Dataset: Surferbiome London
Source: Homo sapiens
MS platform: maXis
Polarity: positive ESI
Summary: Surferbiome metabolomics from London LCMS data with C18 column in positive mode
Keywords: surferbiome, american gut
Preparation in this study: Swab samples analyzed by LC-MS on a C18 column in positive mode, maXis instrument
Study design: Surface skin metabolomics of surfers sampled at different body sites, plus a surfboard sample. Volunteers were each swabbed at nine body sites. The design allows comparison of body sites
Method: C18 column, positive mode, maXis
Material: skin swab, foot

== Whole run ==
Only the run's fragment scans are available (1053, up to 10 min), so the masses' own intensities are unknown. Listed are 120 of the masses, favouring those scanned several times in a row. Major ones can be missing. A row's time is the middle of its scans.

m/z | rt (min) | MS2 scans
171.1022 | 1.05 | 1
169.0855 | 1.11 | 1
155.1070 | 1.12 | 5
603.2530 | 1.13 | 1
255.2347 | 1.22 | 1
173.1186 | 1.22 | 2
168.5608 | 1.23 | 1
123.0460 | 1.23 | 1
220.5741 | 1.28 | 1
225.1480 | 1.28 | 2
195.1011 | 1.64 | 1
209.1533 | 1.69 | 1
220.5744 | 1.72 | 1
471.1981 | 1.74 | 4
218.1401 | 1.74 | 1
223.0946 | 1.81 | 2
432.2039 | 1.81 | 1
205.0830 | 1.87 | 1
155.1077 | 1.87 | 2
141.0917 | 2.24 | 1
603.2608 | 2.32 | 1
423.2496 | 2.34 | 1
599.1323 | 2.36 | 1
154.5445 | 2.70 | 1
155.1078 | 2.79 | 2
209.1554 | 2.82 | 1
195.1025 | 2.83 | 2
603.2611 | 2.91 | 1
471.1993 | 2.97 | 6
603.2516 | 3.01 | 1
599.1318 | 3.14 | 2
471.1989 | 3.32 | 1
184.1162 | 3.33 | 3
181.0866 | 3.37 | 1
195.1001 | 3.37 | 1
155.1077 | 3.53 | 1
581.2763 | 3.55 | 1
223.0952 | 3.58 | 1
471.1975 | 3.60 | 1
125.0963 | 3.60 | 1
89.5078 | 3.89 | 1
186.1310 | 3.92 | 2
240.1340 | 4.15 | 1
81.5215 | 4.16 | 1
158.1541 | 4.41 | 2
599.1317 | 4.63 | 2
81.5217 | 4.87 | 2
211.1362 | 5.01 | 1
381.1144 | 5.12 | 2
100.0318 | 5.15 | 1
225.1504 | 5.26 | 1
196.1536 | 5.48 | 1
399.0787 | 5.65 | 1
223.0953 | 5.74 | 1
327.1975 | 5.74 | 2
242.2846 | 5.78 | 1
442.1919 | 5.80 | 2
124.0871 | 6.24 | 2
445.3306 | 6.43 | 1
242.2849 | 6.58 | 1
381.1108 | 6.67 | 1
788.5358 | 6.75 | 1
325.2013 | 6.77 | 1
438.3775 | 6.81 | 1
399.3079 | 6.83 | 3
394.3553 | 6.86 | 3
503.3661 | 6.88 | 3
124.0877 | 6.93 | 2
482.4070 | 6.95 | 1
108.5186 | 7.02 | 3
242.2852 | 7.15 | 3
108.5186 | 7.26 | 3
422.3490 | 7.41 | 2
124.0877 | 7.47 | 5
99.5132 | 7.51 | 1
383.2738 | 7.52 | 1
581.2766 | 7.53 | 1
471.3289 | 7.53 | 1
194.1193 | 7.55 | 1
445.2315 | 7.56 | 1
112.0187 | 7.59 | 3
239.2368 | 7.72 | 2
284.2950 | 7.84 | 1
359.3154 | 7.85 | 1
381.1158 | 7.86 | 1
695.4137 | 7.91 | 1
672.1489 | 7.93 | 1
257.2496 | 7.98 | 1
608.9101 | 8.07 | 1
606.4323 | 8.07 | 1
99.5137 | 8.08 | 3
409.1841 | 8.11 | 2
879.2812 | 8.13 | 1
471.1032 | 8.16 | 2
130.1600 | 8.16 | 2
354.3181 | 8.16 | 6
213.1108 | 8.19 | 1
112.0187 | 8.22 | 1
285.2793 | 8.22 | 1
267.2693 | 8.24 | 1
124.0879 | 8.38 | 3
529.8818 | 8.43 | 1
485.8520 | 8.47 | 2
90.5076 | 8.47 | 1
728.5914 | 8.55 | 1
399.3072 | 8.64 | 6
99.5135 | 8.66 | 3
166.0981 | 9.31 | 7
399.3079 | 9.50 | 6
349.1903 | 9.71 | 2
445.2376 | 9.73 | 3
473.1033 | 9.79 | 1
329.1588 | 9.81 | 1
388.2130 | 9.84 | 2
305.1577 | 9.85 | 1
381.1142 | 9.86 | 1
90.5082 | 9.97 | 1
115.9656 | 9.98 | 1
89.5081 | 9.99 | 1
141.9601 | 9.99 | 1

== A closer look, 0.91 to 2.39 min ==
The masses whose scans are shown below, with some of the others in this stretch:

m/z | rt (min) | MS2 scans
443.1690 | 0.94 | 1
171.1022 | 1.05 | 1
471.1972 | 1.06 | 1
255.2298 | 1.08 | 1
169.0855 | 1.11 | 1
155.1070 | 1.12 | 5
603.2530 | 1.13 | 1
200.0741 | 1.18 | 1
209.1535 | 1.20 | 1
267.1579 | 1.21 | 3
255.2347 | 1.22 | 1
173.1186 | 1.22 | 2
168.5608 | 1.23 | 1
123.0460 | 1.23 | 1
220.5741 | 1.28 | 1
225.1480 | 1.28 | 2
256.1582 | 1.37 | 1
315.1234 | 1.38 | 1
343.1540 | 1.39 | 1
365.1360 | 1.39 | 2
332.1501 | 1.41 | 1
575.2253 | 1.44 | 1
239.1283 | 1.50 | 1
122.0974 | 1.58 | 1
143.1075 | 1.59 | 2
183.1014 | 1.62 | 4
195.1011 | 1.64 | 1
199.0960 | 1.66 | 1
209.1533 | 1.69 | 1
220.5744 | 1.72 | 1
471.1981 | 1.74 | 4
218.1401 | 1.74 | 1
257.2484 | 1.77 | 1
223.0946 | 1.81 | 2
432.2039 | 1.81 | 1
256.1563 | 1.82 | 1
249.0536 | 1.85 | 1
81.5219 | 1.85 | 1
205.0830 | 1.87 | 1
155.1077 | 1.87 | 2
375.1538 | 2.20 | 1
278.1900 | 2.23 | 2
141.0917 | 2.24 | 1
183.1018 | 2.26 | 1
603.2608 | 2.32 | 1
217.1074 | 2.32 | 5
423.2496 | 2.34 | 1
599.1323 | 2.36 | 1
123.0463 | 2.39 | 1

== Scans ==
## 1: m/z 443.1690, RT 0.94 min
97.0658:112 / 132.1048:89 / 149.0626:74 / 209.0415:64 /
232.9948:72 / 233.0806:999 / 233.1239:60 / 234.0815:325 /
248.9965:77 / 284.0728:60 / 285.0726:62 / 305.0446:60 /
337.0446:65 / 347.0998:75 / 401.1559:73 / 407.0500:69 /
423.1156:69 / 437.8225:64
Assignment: Best ion formula, uncertain: C22H28NaO8+. (p = 0.78).
Peak assignments: m/z 209.0415 C8H10NaO5+ | m/z 233.0806 C13H13O4+ | m/z 285.0726 C14H14NaO5+ | m/z 401.1559 C20H26NaO7+ (C2H2O lost)

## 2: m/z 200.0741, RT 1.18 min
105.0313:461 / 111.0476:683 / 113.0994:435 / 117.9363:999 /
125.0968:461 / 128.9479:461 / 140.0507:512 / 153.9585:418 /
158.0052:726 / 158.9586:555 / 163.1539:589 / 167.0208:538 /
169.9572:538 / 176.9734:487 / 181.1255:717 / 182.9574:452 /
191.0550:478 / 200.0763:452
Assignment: Formula: undetermined. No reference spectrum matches.

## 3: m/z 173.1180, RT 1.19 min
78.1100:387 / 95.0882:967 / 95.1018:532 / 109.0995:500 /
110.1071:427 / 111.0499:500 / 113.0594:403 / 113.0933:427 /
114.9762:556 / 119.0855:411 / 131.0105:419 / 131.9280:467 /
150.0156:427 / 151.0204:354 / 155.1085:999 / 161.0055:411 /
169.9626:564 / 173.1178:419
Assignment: Best ion formula, uncertain: C9H17O3+. Much of the strong signal is not assigned to this ion.

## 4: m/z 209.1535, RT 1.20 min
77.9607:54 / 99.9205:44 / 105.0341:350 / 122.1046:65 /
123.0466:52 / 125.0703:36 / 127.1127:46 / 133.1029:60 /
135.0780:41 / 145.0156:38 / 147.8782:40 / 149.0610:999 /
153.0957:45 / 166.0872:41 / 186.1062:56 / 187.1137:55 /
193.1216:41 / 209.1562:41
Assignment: Best ion formula, uncertain: C13H21O2+. The call may need more than this one scan. Much of the strong signal is not assigned to this ion.

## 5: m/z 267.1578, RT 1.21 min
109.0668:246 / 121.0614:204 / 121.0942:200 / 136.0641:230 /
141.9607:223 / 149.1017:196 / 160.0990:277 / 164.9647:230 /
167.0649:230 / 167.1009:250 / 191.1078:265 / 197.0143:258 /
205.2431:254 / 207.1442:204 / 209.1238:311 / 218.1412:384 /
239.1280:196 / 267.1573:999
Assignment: Best ion formula, uncertain: C15H23O4+. This scan alone may not settle the call. Much of the strong signal is not assigned to this ion.

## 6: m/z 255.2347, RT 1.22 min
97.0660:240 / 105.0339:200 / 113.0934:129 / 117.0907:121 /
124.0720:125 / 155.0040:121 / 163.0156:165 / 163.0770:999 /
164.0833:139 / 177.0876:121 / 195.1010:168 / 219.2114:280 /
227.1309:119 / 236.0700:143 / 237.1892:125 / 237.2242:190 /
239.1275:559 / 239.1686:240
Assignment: Mass differences fit 2 H2O to 219.2114. Formula: undetermined. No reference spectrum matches.

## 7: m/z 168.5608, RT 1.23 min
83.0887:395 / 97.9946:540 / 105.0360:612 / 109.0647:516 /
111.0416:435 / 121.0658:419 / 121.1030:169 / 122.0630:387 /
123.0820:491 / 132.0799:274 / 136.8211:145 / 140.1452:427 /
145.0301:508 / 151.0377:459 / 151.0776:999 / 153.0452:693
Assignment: Formula: undetermined. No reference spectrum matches.

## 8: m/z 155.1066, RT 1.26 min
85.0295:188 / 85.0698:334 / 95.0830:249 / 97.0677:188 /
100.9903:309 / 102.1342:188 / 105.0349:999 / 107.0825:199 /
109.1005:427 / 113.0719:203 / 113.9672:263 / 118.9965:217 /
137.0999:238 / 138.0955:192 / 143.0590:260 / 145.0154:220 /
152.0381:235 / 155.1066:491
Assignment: Best ion formula, uncertain: C9H15O2+. Much of the strong signal is not assigned to this ion.

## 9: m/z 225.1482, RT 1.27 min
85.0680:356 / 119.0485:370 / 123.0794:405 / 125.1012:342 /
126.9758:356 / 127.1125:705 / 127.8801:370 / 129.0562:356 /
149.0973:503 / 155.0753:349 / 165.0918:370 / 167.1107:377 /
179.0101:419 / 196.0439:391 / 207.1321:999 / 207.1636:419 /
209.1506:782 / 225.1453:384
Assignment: Best ion formula, uncertain: C13H21O3+. Much of the strong signal is not assigned to this ion.

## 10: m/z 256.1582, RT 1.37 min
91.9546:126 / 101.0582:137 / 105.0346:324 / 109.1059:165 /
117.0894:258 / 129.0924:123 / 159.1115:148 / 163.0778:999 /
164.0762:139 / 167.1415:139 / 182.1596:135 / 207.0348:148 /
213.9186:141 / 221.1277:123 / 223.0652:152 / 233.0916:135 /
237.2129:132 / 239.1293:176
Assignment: Mass differences fit NH3 to 239.1293. Formula: undetermined. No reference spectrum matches.

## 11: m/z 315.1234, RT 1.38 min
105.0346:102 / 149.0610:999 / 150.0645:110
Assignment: Best ion formula, uncertain: C18H19O5+. This scan alone may not settle the call.

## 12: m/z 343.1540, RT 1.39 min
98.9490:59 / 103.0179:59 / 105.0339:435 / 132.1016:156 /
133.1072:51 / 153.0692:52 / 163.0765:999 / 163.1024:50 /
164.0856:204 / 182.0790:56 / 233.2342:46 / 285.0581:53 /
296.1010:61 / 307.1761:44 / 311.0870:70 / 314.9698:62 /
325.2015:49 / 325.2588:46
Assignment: Ion formula C20H23O5+; adduct and structure open.

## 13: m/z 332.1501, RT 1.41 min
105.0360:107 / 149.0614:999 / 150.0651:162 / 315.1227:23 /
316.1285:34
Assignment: Best ion formula, uncertain: C18H22NO5+. Another ion of the same compound would help confirm this. Much of the strong signal is not assigned to this ion.

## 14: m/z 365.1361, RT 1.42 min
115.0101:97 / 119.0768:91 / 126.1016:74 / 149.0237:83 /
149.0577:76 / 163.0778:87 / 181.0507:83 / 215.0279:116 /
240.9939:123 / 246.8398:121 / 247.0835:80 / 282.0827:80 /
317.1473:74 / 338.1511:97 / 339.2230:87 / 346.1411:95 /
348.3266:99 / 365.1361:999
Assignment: Ion formula C20H22NaO5+; adduct and structure open. Another ion of the same compound would help confirm this.

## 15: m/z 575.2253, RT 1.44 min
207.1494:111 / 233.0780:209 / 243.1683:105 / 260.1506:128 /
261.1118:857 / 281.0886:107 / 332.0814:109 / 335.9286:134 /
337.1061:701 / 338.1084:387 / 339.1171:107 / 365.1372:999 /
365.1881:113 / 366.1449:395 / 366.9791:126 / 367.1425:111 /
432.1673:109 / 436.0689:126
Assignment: C31H36NaO9+; most likely C31H36O9 as [M+Na]+. No structure assigned. This scan alone may not settle the call. (p = 0.73).
Peak assignments: m/z 233.0780 C11H14NaO4+ | m/z 261.1118 C15H17O4+ | m/z 337.1061 C20H17O5+ | m/z 339.1171 C18H20NaO5+ | m/z 365.1372 C22H21O5+ | m/z 366.1449 C22H22O5+•

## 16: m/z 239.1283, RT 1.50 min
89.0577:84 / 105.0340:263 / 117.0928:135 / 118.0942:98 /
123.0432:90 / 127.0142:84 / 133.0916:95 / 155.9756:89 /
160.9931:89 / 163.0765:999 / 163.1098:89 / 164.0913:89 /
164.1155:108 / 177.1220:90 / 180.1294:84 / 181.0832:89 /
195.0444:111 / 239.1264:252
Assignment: Ion formula C13H19O4+; adduct and structure open. This scan alone may not settle the call.

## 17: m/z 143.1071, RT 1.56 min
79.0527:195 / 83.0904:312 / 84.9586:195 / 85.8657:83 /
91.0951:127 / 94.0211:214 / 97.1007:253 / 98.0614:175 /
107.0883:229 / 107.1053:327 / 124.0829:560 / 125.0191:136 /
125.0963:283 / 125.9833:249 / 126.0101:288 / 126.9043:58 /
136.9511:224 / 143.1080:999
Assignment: Mass differences fit H2O to 125.0963, CH2O2 to 97.1007. Small ions: 125.0963 C8H13O+, 97.1007 C7H13+. Formula: undetermined. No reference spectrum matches.

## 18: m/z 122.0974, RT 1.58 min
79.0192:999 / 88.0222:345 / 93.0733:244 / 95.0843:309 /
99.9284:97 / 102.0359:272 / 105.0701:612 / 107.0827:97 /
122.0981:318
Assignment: Ion formula C8H12N+; adduct and structure open. Much of the strong signal is not assigned to this ion.

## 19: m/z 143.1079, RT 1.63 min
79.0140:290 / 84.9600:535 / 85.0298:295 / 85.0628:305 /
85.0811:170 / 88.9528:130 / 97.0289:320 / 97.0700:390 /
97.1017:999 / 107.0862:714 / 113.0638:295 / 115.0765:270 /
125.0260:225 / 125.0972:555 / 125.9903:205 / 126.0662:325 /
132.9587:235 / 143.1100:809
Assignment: Mass differences fit H2O to 125.0972, C2H4 to 115.0765, 2 H2O to 107.0862, CH2O2 to 97.1017. Small ions: 97.1017 C7H13+. Formula: undetermined. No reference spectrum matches.

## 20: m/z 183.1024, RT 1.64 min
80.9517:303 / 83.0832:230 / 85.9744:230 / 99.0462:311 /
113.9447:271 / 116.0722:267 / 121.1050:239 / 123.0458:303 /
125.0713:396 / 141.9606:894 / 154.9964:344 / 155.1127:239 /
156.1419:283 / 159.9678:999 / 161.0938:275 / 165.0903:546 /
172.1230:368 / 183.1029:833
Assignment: Mass differences fit H2O to 165.0903. Small ions: 125.0713 C6H9N2O+. Formula: undetermined. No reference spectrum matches.

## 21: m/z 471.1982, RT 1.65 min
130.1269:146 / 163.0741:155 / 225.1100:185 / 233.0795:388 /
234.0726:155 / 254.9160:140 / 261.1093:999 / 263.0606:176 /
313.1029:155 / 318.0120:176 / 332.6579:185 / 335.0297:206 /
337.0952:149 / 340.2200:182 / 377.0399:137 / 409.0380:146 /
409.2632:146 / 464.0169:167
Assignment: Best ion formula, uncertain: C24H32NaO8+. Much of the strong signal is not assigned to this ion.

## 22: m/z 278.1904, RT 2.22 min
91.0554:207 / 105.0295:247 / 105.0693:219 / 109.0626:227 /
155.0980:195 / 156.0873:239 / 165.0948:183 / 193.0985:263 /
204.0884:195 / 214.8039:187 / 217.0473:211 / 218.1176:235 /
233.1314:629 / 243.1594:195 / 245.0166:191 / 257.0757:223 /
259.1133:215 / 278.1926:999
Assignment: Mass differences fit C2H7N to 233.1314. Small ions: 105.0693 C8H9+. Formula: undetermined. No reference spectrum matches.

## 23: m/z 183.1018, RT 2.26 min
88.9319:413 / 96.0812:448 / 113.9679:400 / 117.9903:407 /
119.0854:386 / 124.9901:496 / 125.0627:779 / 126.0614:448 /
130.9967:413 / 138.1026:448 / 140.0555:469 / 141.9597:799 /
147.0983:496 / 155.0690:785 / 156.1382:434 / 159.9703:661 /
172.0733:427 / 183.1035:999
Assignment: Mass differences fit C2H4 to 155.0690, CH2O2 + H2O to 119.0854. Small ions: 119.0854 C9H11+. Formula: undetermined. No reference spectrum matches.

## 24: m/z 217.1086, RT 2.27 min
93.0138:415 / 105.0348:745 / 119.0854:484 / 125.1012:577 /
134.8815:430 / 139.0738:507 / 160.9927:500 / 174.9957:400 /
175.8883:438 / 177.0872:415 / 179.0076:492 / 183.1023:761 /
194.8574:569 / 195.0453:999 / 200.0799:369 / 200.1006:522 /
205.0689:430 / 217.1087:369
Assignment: Best ion formula, uncertain: C10H17O5+. This scan alone may not settle the call. Much of the strong signal is not assigned to this ion.

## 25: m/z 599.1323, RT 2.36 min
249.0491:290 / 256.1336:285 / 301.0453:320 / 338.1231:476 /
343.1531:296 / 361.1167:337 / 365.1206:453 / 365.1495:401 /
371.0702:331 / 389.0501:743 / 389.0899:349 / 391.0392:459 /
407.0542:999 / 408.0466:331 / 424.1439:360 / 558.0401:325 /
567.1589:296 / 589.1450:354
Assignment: Ranked ion formulas (unconfirmed): C19H27N4O18+ 0.14. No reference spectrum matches.

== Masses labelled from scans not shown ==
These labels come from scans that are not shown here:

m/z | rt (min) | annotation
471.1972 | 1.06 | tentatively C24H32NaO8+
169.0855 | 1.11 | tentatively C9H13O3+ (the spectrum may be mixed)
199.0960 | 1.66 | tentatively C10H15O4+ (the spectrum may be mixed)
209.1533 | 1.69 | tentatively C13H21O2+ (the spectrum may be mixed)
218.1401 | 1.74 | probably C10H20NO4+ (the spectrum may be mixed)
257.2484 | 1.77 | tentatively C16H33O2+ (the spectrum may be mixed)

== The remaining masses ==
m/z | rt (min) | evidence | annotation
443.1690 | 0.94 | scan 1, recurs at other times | tentatively C22H28NaO8+ (perhaps background, or a peak's tail)
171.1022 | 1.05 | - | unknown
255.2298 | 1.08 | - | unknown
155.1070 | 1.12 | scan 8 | tentatively C9H15O2+ (the spectrum may be mixed)
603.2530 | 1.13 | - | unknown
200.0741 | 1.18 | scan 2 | unknown
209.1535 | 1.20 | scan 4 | tentatively C13H21O2+ (the spectrum may be mixed)
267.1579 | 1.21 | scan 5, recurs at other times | tentatively C15H23O4+ (the spectrum may be mixed) (perhaps background, or a peak's tail)
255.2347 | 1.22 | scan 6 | unknown
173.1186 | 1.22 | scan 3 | tentatively C9H17O3+ (the spectrum may be mixed)
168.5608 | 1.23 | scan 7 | unknown
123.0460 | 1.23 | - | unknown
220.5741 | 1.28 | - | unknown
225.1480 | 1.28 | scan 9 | tentatively C13H21O3+ (the spectrum may be mixed)
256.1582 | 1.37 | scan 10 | unknown
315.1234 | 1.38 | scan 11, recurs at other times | tentatively C18H19O5+ (perhaps background, or a peak's tail)
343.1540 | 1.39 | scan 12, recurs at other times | probably C20H23O5+ (perhaps background, or a peak's tail)
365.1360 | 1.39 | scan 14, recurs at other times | probably C20H22NaO5+ (perhaps background, or a peak's tail)
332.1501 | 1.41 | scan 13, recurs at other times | tentatively C18H22NO5+ (the spectrum may be mixed) (perhaps background, or a peak's tail)
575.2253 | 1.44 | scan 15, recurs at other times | probably C31H36O9 [M+Na]+ (perhaps background, or a peak's tail)
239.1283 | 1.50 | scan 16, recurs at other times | probably C13H19O4+ (perhaps background, or a peak's tail)
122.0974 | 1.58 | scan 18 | probably C8H12N+ (the spectrum may be mixed)
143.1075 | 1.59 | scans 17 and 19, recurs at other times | unknown (perhaps background, or a peak's tail)
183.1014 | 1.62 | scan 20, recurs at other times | unknown (perhaps background, or a peak's tail)
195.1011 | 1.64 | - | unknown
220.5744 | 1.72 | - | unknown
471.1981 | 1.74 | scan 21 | tentatively C24H32NaO8+ (the spectrum may be mixed)
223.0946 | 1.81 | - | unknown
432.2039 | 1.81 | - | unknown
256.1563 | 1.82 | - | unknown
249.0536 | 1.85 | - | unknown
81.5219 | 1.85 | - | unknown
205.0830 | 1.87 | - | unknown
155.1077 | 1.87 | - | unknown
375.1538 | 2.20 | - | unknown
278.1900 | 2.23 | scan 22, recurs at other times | unknown (perhaps background, or a peak's tail)
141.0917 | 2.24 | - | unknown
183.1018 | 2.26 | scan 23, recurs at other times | unknown (perhaps background, or a peak's tail)
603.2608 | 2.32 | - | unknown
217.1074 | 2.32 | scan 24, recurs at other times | tentatively C10H17O5+ (the spectrum may be mixed) (perhaps background, or a peak's tail)
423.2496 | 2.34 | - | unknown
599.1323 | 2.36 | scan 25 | unknown
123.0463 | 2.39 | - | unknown